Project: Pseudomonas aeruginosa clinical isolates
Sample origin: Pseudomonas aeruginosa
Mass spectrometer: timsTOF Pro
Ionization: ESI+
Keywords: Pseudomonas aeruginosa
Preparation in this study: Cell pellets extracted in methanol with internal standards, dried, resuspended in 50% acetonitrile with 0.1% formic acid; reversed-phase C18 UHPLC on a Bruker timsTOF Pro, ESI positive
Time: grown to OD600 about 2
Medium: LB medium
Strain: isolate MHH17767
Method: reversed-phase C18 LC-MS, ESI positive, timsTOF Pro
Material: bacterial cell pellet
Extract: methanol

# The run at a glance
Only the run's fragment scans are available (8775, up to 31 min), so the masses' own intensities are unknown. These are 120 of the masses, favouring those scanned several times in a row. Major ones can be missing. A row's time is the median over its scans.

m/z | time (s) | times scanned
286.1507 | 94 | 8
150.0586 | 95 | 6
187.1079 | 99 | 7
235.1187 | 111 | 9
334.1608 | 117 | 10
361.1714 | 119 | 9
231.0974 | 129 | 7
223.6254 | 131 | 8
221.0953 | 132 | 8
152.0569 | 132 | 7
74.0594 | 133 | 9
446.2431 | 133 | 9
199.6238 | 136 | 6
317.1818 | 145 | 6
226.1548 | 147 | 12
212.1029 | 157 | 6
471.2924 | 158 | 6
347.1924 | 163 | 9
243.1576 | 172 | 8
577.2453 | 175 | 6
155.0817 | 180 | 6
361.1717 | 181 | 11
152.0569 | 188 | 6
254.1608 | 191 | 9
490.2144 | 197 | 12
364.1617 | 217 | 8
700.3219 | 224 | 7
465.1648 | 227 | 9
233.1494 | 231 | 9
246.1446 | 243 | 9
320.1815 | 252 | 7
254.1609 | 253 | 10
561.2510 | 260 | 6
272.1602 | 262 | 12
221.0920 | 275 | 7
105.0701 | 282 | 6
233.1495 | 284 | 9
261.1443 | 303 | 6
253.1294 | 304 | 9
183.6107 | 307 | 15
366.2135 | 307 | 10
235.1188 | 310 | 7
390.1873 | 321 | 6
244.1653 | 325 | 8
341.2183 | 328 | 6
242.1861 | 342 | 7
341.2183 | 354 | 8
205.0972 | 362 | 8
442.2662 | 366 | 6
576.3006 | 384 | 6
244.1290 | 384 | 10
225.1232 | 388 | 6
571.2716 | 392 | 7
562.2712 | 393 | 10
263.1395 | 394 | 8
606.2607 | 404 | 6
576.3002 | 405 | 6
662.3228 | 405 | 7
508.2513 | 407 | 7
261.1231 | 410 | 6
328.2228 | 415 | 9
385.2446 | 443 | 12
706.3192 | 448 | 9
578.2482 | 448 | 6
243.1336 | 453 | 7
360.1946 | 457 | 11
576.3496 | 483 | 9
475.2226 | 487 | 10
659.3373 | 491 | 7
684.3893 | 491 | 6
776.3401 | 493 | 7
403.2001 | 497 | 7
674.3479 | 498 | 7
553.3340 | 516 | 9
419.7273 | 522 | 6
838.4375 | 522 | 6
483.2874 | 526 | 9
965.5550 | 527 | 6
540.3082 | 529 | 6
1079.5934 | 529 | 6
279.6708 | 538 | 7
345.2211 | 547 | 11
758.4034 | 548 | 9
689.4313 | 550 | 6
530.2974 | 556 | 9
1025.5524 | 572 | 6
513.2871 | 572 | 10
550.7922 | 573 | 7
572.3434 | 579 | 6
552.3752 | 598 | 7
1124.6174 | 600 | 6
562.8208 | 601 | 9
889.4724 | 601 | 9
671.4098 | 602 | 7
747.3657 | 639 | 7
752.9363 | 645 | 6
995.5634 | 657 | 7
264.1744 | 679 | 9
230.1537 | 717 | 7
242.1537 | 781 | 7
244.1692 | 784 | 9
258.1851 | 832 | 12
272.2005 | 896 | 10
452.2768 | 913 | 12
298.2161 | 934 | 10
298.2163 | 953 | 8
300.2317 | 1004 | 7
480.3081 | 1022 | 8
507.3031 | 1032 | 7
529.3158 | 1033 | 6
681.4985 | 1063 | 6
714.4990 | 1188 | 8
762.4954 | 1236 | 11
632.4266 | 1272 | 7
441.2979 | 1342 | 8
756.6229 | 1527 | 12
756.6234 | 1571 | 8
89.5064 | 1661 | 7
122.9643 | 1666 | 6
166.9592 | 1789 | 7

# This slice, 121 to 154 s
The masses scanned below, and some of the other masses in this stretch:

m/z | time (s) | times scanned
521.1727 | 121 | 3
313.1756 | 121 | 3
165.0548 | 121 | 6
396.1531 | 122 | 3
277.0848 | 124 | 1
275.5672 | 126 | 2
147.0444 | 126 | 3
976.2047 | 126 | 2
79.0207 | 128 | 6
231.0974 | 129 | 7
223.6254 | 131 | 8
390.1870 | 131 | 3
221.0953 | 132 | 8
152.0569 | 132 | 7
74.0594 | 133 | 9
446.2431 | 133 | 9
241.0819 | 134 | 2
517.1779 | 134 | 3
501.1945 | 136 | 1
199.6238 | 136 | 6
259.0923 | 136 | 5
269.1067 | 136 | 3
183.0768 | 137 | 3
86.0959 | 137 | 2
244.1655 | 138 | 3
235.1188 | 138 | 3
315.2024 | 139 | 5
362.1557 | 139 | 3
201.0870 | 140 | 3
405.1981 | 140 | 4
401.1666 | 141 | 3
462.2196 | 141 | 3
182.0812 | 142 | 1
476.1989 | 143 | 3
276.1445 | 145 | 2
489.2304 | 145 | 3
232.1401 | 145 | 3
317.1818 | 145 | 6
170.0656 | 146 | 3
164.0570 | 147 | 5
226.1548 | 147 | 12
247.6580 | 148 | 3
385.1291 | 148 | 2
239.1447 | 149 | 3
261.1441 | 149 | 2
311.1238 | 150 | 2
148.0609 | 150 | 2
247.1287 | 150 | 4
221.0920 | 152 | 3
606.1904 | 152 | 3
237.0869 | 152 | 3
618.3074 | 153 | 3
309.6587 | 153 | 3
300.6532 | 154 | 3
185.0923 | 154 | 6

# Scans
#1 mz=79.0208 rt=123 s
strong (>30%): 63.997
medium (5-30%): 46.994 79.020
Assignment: Likely Dimethyl sulfoxide, C[S+](C)[O-] (C2H6OS, [M+H]+). A better scan would help confirm this. (p = 0.84).
Annotated peaks:
  46.994 CH3S+
Ranked candidates for C2H6OS [M+H]+:
  Dimethyl sulfoxide, C[S+](C)[O-] (0.84)
  none of these (0.16)

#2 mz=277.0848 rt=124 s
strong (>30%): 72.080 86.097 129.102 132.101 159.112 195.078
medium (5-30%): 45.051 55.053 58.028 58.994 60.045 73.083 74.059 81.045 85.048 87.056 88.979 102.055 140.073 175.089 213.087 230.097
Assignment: Ion formula C10H17N2O5S+; adduct and structure open. A better scan would help confirm this. (p = 0.92).
Annotated peaks:
  58.028 C2H4NO+
  60.045 C2H6NO+
  81.045 C4H5N2+
  86.097 C5H12N+
  87.056 C3H7N2O+
  102.055 C4H8NO2+
  129.102 C6H13N2O+
  159.112 C7H15N2O2+
  175.089 C7H15N2OS+
  213.087 C9H13N2O4+
Ranked candidates:
  CS(=O)CCC(NC(=O)C1CCC(=O)N1)C(=O)O as [M+H]+ (in silico) (0.16)
  C[S+]([O-])CCC(NC(=O)C(N)CCC(=O)O)C(=O)O as [M+H-H2O]+ (0.04)
  none of these (0.80)

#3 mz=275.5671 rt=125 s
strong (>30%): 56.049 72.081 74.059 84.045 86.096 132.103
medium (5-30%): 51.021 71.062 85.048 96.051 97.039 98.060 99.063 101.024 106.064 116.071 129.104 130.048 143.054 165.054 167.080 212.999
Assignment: Fragments with one fitting formula: 72.081 C4H10N+, 56.049 C3H6N+.

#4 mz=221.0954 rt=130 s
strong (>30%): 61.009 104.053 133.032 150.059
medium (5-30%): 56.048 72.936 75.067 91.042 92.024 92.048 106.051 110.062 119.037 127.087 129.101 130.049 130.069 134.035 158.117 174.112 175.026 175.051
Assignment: Ion formula probably C8H17N2O3S+. (p = 0.65).
Annotated peaks:
  91.042 C6H5N+•
  104.053 C4H10NS+
  127.087 C6H11N2O+
  130.049 C5H8NO3+
  130.069 C6H12NS+
  133.032 C5H9O2S+
  150.059 C5H12NO2S+
  158.117 C8H16NO2+
  174.112 C8H16NO3+
Ranked candidates for C8H16N2O3S [M+H]+:
  Alanyl-methionine, CSCCC(NC(=O)C(C)N)C(=O)O (0.38)
  2-(3-aminopropanoylamino)-4-methylsulfanylbutanoic acid, CSCCC(NC(=O)CCN)C(=O)O (0.08)
  2-(ethylcarbamoylamino)-4-methylsulfanylbutanoic acid, CCNC(=O)NC(CCSC)C(=O)O (0.04)
  none of these (0.50)

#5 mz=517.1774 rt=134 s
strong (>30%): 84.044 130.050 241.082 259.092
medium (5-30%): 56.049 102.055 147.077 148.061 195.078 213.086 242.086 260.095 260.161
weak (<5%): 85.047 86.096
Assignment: Ion formula C20H29N4O12+; adduct and structure open. (p = 0.92).
Annotated peaks:
  56.049 C3H6N+
  84.044 C4H6NO+
  86.096 C5H12N+
  102.055 C4H8NO2+
  130.050 C5H8NO3+
  147.077 C5H11N2O3+
  148.061 C5H10NO4+
  195.078 C9H11N2O3+
  213.086 C9H13N2O4+
  241.082 C10H13N2O5+
  259.092 C10H15N2O6+
  260.161 C11H22N3O4+

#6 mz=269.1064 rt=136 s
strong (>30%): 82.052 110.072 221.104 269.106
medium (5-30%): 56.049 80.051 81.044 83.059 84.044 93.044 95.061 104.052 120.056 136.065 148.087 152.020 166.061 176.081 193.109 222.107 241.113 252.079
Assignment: Likely formula C11H16N4O2S ([M+H]+, ion C11H17N4O2S+). (p = 0.75).
Annotated peaks:
  56.049 C3H6N+
  81.044 C4H5N2+
  84.044 C4H6NO+
  93.044 C5H5N2+
  95.061 C5H7N2+
  110.072 C5H8N3+
  120.056 C6H6N3+
  148.087 C8H10N3+
  166.061 C7H8N3O2+
  193.109 C9H13N4O+
  221.104 C10H13N4O2+
  269.106 C11H17N4O2S+ (precursor)
Ranked candidates for C11H16N4O2S [M+H]+:
  CSCCC1NC(=O)C(Cc2cnc[nH]2)NC1=O (in silico) (0.11)
  none of these (0.89)

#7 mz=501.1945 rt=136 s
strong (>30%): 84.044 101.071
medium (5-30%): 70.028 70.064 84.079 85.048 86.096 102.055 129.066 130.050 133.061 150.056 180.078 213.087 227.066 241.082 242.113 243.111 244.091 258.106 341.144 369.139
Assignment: Likely formula C19H28N6O10 ([M+H]+, ion C19H29N6O10+). (p = 0.96).
Annotated peaks:
  84.044 C4H6NO+
  86.096 C5H12N+
  101.071 C4H9N2O+
  102.055 C4H8NO2+
  129.066 C5H9N2O2+
  130.050 C5H8NO3+
  133.061 C4H9N2O3+
  150.056 C8H8NO2+
  180.078 C8H10N3O2+
  213.087 C9H13N2O4+
  227.066 C9H11N2O5+
  241.082 C10H13N2O5+
  369.139 C15H21N4O7+
Ranked candidates for C19H28N6O10 [M+H]+:
  NC(=O)CCC(NC(=O)C(CCC(=O)O)NC(=O)C1CCC(=O)N1)C(=O)NC(CC(N)=O)C(=O)O (in silico) (0.22)
  none of these (0.78)

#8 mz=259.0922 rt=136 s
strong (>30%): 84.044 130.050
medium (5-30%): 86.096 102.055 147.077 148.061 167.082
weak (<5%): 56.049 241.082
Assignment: Ion formula C10H15N2O6+; adduct and structure open. (p = 1.00).
Annotated peaks:
  56.049 C3H6N+
  84.044 C4H6NO+
  86.096 C5H12N+
  102.055 C4H8NO2+
  130.050 C5H8NO3+
  147.077 C5H11N2O3+
  148.061 C5H10NO4+
  167.082 C8H11N2O2+
  241.082 C10H13N2O5+

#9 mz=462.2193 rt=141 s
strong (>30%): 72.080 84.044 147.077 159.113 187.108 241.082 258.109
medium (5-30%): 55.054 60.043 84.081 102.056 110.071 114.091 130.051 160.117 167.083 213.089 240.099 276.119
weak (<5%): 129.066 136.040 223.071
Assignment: Likely formula C18H31N5O9 ([M+H]+, ion C18H32N5O9+). (p = 0.97).
Annotated peaks:
  55.054 C4H7+
  72.080 C4H10N+
  84.044 C4H6NO+
  84.081 C5H10N+
  102.056 C4H8NO2+
  110.071 C5H8N3+
  114.091 C6H12NO+
  129.066 C5H9N2O2+
  130.051 C5H8NO3+
  136.040 C7H6NO2+
  147.077 C5H11N2O3+
  159.113 C7H15N2O2+
  187.108 C8H15N2O3+
  223.071 C10H11N2O4+
  241.082 C10H13N2O5+
  258.109 C10H16N3O5+
  276.119 C10H18N3O6+
Ranked candidates for C18H31N5O9 [M+H]+:
  CC(C)C(NC(=O)C(N)CO)C(=O)NC(CCC(=O)O)C(=O)NC(CCC(N)=O)C(=O)O (in silico) (0.13)
  none of these (0.87)

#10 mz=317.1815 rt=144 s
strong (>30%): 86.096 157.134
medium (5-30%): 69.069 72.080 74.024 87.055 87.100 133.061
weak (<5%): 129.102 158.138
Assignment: Likely formula C13H24N4O5 ([M+H]+, ion C13H25N4O5+). (p = 1.00).
Annotated peaks:
  69.069 C5H9+
  72.080 C4H10N+
  74.024 C2H4NO2+
  86.096 C5H12N+
  87.055 C3H7N2O+
  129.102 C6H13N2O+
  133.061 C4H9N2O3+
  157.134 C8H17N2O+
Ranked candidates for C13H24N4O5 [M+H]+:
  Ala-Ile-Asn, CCC(C)C(NC(=O)C(C)N)C(=O)NC(CC(N)=O)C(=O)O (0.17)
  none of these (0.83)

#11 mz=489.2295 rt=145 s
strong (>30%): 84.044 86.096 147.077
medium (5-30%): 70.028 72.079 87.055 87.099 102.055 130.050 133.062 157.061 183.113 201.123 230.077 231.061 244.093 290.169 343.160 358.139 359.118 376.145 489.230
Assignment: Likely formula C19H32N6O9 ([M+H]+, ion C19H33N6O9+). (p = 0.97). Class: Polypeptides.
Annotated peaks:
  70.028 C3H4NO+
  84.044 C4H6NO+
  86.096 C5H12N+
  87.055 C3H7N2O+
  102.055 C4H8NO2+
  130.050 C5H8NO3+
  147.077 C5H11N2O3+
  157.061 C6H9N2O3+
  183.113 C9H15N2O2+
  201.123 C9H17N2O3+
  230.077 C8H12N3O5+
  231.061 C8H11N2O6+
  244.093 C9H14N3O5+
  343.160 C14H23N4O6+
  376.145 C13H22N5O8+
  489.230 C19H33N6O9+ (precursor)
Ranked candidates for C19H32N6O9 [M+H]+:
  CCC(C)C(N)C(=O)NC(CC(=O)O)C(=O)NC(CC(N)=O)C(=O)NC(CCC(N)=O)C(=O)O (in silico) (0.16)
  none of these (0.84)

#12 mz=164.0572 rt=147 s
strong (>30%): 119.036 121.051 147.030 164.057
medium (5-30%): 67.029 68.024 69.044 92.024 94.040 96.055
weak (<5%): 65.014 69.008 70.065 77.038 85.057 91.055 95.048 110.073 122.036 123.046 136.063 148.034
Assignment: Tentative: Pterin (C6H5N5O, [M+H]+), Nc1nc2nccnc2c(=O)[nH]1, or a close isomer.
Annotated peaks:
  65.014 C3HN2+
  67.029 C3H3N2+
  69.044 C3H5N2+
  92.024 C4H2N3+
  94.040 C4H4N3+
  96.055 C4H6N3+
  119.036 C5H3N4+
  121.051 C5H5N4+
  122.036 C5H4N3O+
  164.057 C6H6N5O+ (precursor)

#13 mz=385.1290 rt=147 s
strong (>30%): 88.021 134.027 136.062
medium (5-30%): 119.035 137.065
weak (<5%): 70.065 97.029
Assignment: C14H20N6O5S, seen as [M+H]+. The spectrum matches S-adenosylhomocysteine, Nc1ncnc2c1ncn2C1OC(CSCCC(N)C(=O)O)C(O)C1O (MSI level 2). No standard was run, so an isomer is possible.
Annotated peaks:
  88.021 C3H6NS+
  97.029 C5H5O2+
  119.035 C5H3N4+
  134.027 C4H8NO2S+ (piece *SCCC(N)C(=O)O)
  136.062 C5H6N5+ protonated adenine

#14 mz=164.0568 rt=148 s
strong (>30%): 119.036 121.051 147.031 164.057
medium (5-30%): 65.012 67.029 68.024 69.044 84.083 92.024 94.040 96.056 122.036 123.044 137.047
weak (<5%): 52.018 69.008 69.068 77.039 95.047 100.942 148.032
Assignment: [M+H]+ of C6H5N5O. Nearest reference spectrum Pterin, Nc1nc2nccnc2c(=O)[nH]1; the fit is partial, so an isomer is as likely.
Annotated peaks:
  67.029 C3H3N2+
  69.044 C3H5N2+
  92.024 C4H2N3+
  94.040 C4H4N3+
  96.056 C4H6N3+
  119.036 C5H3N4+
  121.051 C5H5N4+
  122.036 C5H4N3O+
  137.047 C5H5N4O+
  164.057 C6H6N5O+ (precursor)

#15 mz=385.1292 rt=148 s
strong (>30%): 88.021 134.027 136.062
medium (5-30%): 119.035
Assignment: [M+H]+, C14H20N6O5S, C1(O)C(O)C(CSCCC(N)C(=O)O)OC1n1cnc2c(N)ncnc21, S-adenosylhomocysteine [level 2] A positional isomer or stereoisomer could give the same spectrum.
Annotated peaks:
  88.021 C3H6NS+
  119.035 C5H3N4+
  134.027 C4H8NO2S+ (piece *SCCC(N)C(=O)O)
  136.062 C5H6N5+ protonated adenine

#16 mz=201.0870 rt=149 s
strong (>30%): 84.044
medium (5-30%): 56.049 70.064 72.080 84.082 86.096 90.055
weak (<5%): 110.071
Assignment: Ion formula C8H13N2O4+; adduct and structure open. (p = 1.00).
Annotated peaks:
  56.049 C3H6N+
  70.064 C4H8N+
  72.080 C4H10N+
  84.044 C4H6NO+
  84.082 C5H10N+
  86.096 C5H12N+
  90.055 C3H8NO2+
Ranked candidates:
  2-[[(2S)-5-oxopyrrolidine-2-carbonyl]amino]propanoic acid, CC(NC(=O)C1CCC(=O)N1)C(=O)O as [M+H]+ (0.39)
  r-glutamyl alanine, CC(NC(=O)C(N)CCC(=O)O)C(=O)O as [M+H-H2O]+ (0.10)
  none of these (0.51)

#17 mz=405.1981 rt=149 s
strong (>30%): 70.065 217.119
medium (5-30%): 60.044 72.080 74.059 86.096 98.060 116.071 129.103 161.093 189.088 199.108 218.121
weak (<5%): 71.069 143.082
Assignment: Likely formula C16H28N4O8 ([M+H]+, ion C16H29N4O8+). (p = 0.97).
Annotated peaks:
  60.044 C2H6NO+
  70.065 C4H8N+
  72.080 C4H10N+
  86.096 C5H12N+
  98.060 C5H8NO+
  116.071 C5H10NO2+
  129.103 C6H13N2O+
  143.082 C6H11N2O2+
  161.093 C6H13N2O3+
  189.088 C7H13N2O4+
  199.108 C9H15N2O3+
  217.119 C9H17N2O4+
Ranked candidates for C16H28N4O8 [M+H]+:
  CC(O)C(NC(=O)C1CCCN1C(=O)C(NC(=O)C(N)CO)C(C)O)C(=O)O (in silico) (0.18)
  none of these (0.82)

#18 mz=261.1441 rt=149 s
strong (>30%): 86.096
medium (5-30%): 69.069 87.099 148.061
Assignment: Ion formula C11H21N2O5+; adduct and structure open. (p = 1.00).
Annotated peaks:
  69.069 C5H9+
  86.096 C5H12N+
  148.061 C5H10NO4+

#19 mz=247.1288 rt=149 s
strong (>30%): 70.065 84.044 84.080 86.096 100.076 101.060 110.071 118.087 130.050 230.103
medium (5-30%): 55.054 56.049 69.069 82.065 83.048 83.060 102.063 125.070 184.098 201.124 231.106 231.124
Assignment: Likely formula C10H18N2O5 ([M+H]+, ion C10H19N2O5+). (p = 0.98). Class: Carboxylic acids and derivatives.
Annotated peaks:
  55.054 C4H7+
  56.049 C3H6N+
  69.069 C5H9+
  70.065 C4H8N+
  82.065 C5H8N+
  83.048 C5H7O+
  83.060 C4H7N2+
  84.044 C4H6NO+
  84.080 C5H10N+
  100.076 C5H10NO+
  101.060 C5H9O2+
  118.087 C5H12NO2+
  125.070 C6H9N2O+
  130.050 C5H8NO3+
  201.124 C9H17N2O3+
  230.103 C10H16NO5+
Ranked candidates for C10H18N2O5 [M+H]+:
  2-(5-aminopentanoylamino)pentanedioic acid, NCCCCC(=O)NC(CCC(=O)O)C(=O)O (0.23)
  gamma-glutamylvaline, CC(C)C(NC(=O)CCC(N)C(=O)O)C(=O)O (0.07)
  none of these (0.70)

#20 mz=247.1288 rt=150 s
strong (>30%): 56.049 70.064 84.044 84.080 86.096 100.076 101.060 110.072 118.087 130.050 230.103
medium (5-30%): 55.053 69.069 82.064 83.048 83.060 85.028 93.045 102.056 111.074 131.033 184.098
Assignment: Likely formula C10H18N2O5 ([M+H]+, ion C10H19N2O5+). (p = 0.98).
Annotated peaks:
  56.049 C3H6N+
  70.064 C4H8N+
  83.048 C5H7O+
  83.060 C4H7N2+
  84.044 C4H6NO+
  84.080 C5H10N+
  85.028 C4H5O2+
  86.096 C5H12N+
  93.045 C5H5N2+
  100.076 C5H10NO+
  101.060 C5H9O2+
  102.056 C4H8NO2+
  118.087 C5H12NO2+
  130.050 C5H8NO3+
  131.033 C5H7O4+
  184.098 C9H14NO3+
  230.103 C10H16NO5+
Ranked candidates for C10H18N2O5 [M+H]+:
  2-(5-aminopentanoylamino)pentanedioic acid, NCCCCC(=O)NC(CCC(=O)O)C(=O)O (0.23)
  gamma-glutamylvaline, CC(C)C(NC(=O)CCC(N)C(=O)O)C(=O)O (0.07)
  none of these (0.70)

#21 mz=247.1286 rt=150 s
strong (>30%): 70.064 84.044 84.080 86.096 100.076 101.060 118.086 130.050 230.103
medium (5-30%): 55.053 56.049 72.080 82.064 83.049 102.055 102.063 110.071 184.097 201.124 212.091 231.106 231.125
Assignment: Level 3: related to the [M+H]+ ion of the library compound, NC(CCCCNC(=O)CCC(N)C(=O)O)C(=O)O, with -CH3N (-29.0265 Da). Ion C10H19N2O5+, neutral C10H18N2O5. The link is tentative.
Annotated peaks:
  55.053 C4H7+
  56.049 C3H6N+
  70.064 C4H8N+
  72.080 C4H10N+
  82.064 C5H8N+
  84.044 C4H6NO+
  84.080 C5H10N+
  100.076 C5H10NO+
  101.060 C5H9O2+
  102.055 C4H8NO2+
  118.086 C5H12NO2+
  130.050 C5H8NO3+
  184.097 C9H14NO3+
  230.103 C10H16NO5+

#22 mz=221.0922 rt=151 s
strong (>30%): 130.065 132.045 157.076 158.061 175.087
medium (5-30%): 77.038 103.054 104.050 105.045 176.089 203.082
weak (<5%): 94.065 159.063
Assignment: Likely formula C11H12N2O3 ([M+H]+, ion C11H13N2O3+). (p = 0.99).
Annotated peaks:
  77.038 C6H5+
  94.065 C6H8N+
  103.054 C8H7+
  104.050 C7H6N+
  105.045 C6H5N2+
  130.065 C9H8N+
  132.045 C8H6NO+
  157.076 C10H9N2+
  158.061 C10H8NO+
  175.087 C10H11N2O+
  203.082 C11H11N2O2+
Ranked candidates for C11H12N2O3 [M+H]+:
  Oxindolylalanine, NC(CC1C(=O)Nc2ccccc21)C(=O)O (0.26)
  2-amino-3-(3-hydroxyindol-3-yl)propanoic acid, NC(CC1(O)C=Nc2ccccc21)C(=O)O (0.05)
  2-(3-amino-2-oxo-3,4-dihydro-1H-quinolin-4-yl)acetic acid, NC1C(=O)Nc2ccccc2C1CC(=O)O (0.04)
  NC1CC2(O)C(O)c3ccccc3N2C1=O (in silico) (0.03)
  none of these (0.62)

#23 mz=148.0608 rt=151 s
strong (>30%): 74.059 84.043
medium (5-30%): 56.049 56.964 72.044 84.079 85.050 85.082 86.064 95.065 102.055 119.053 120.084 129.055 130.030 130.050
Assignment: Likely formula C5H9NO4 ([M+H]+, ion C5H10NO4+). (p = 0.90).
Annotated peaks:
  56.049 C3H6N+
  72.044 C3H6NO+
  74.059 C3H8NO+
  84.043 C4H6NO+
  102.055 C4H8NO2+
  130.050 C5H8NO3+
Ranked candidates for C5H9NO4 [M+H]+:
  glutamic acid, NC(CCC(=O)O)C(=O)O (0.22)
  4-Hydroxyglutamate semialdehyde, NC(CC(O)C=O)C(=O)O (0.04)
  formyl (2S,3R)-2-amino-3-hydroxybutanoate, CC(O)C(N)C(=O)OC=O (0.04)
  none of these (0.70)

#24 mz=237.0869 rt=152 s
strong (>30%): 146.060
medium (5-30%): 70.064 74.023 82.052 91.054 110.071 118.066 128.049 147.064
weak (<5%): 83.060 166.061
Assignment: Likely formula C11H12N2O4 ([M+H]+, ion C11H13N2O4+). (p = 0.97).
Annotated peaks:
  74.023 C2H4NO2+
  83.060 C4H7N2+
  91.054 C7H7+
  118.066 C8H8N+
  128.049 C9H6N+
  146.060 C9H8NO+
Ranked candidates for C11H12N2O4 [M+H]+:
  3-(3-hydroxy-2-oxo-2,3-dihydro-1H-indol-3-yl)-alanine, NC(CC1(O)C(=O)Nc2ccccc21)C(=O)O (0.29)
  O=C(O)C1CC2c3ccccc3N(O)C2(O)N1 (0.09)
  O=C(O)C1CC2(O)c3cccc(O)c3NC2N1 (0.05)
  2-amino-3-[(3S)-3-hydroperoxyindol-3-yl]propanoic acid, NC(CC1(OO)C=Nc2ccccc21)C(=O)O (0.05)
  2-amino-3-(1-hydroxy-2-oxo-3H-indol-3-yl)propanoic acid, NC(CC1C(=O)N(O)c2ccccc21)C(=O)O (0.05)
  none of these (0.47)

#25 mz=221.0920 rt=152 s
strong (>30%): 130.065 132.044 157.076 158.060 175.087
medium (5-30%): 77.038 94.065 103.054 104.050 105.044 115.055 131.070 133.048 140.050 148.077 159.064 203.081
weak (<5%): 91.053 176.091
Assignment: Likely formula C11H12N2O3 ([M+H]+, ion C11H13N2O3+). (p = 0.99).
Annotated peaks:
  94.065 C6H8N+
  103.054 C8H7+
  104.050 C7H6N+
  105.044 C6H5N2+
  115.055 C9H7+
  130.065 C9H8N+
  132.044 C8H6NO+
  140.050 C10H6N+
  157.076 C10H9N2+
  158.060 C10H8NO+
  175.087 C10H11N2O+
  203.081 C11H11N2O2+
Ranked candidates for C11H12N2O3 [M+H]+:
  Oxindolylalanine, NC(CC1C(=O)Nc2ccccc21)C(=O)O (0.26)
  2-amino-3-(3-hydroxyindol-3-yl)propanoic acid, NC(CC1(O)C=Nc2ccccc21)C(=O)O (0.05)
  2-(3-amino-2-oxo-3,4-dihydro-1H-quinolin-4-yl)acetic acid, NC1C(=O)Nc2ccccc2C1CC(=O)O (0.04)
  NC1CC2(O)C(O)c3ccccc3N2C1=O (in silico) (0.03)
  none of these (0.62)

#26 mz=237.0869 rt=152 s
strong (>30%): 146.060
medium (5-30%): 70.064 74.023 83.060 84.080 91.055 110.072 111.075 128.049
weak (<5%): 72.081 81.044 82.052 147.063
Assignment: Likely formula C11H12N2O4 ([M+H]+, ion C11H13N2O4+). (p = 0.96).
Annotated peaks:
  70.064 C4H8N+
  74.023 C2H4NO2+
  81.044 C4H5N2+
  83.060 C4H7N2+
  84.080 C5H10N+
  91.055 C7H7+
  128.049 C9H6N+
  146.060 C9H8NO+
Ranked candidates for C11H12N2O4 [M+H]+:
  3-(3-hydroxy-2-oxo-2,3-dihydro-1H-indol-3-yl)-alanine, NC(CC1(O)C(=O)Nc2ccccc21)C(=O)O (0.29)
  O=C(O)C1CC2c3ccccc3N(O)C2(O)N1 (0.09)
  O=C(O)C1CC2(O)c3cccc(O)c3NC2N1 (0.05)
  2-amino-3-[(3S)-3-hydroperoxyindol-3-yl]propanoic acid, NC(CC1(OO)C=Nc2ccccc21)C(=O)O (0.05)
  2-amino-3-(1-hydroxy-2-oxo-3H-indol-3-yl)propanoic acid, NC(CC1C(=O)N(O)c2ccccc21)C(=O)O (0.05)
  none of these (0.47)

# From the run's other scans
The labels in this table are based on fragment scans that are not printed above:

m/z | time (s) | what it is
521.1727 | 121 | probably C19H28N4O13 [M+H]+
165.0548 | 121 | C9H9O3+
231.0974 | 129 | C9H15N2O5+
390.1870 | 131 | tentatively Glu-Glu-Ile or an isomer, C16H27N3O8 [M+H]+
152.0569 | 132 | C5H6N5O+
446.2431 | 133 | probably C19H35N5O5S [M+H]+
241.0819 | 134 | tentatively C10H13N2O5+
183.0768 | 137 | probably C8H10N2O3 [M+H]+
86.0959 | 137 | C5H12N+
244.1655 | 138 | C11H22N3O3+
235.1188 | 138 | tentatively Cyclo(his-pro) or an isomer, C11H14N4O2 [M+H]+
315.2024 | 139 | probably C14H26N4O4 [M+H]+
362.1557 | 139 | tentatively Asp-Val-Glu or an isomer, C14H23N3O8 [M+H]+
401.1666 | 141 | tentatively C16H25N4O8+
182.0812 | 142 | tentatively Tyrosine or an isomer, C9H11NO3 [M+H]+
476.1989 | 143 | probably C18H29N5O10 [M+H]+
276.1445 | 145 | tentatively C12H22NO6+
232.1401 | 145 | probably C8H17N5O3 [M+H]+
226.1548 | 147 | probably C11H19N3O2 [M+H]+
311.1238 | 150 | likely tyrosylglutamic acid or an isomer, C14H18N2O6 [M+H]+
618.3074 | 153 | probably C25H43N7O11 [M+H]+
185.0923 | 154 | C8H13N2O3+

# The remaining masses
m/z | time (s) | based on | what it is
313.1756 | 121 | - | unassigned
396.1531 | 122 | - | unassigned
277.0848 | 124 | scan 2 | probably C10H17N2O5S+
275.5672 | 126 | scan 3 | unassigned
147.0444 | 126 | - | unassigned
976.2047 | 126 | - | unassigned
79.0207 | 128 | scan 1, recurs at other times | likely Dimethyl sulfoxide, C2H6OS [M+H]+, usually a lab contaminant (perhaps background, or a peak's tail)
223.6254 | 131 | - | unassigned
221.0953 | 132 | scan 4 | tentatively C8H17N2O3S+
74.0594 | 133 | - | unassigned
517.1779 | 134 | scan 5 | C20H29N4O12+
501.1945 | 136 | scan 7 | probably C19H28N6O10 [M+H]+
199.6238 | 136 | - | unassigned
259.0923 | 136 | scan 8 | C10H15N2O6+
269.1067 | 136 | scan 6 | probably C11H16N4O2S [M+H]+
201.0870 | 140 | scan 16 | C8H13N2O4+
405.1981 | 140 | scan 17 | probably C16H28N4O8 [M+H]+
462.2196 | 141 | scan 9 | probably C18H31N5O9 [M+H]+
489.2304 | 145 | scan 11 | probably C19H32N6O9 [M+H]+
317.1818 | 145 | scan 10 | probably C13H24N4O5 [M+H]+
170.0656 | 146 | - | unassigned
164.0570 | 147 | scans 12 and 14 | tentatively Pterin or an isomer, C6H5N5O [M+H]+
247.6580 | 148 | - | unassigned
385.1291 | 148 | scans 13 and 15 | putatively S-adenosylhomocysteine, C14H20N6O5S [M+H]+
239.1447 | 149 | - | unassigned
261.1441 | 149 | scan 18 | C11H21N2O5+
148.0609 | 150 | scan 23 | probably C5H9NO4 [M+H]+
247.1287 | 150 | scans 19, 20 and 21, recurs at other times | probably C10H18N2O5 [M+H]+ (perhaps background, or a peak's tail)
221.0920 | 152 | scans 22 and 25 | probably C11H12N2O3 [M+H]+
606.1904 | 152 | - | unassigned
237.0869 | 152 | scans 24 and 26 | probably C11H12N2O4 [M+H]+
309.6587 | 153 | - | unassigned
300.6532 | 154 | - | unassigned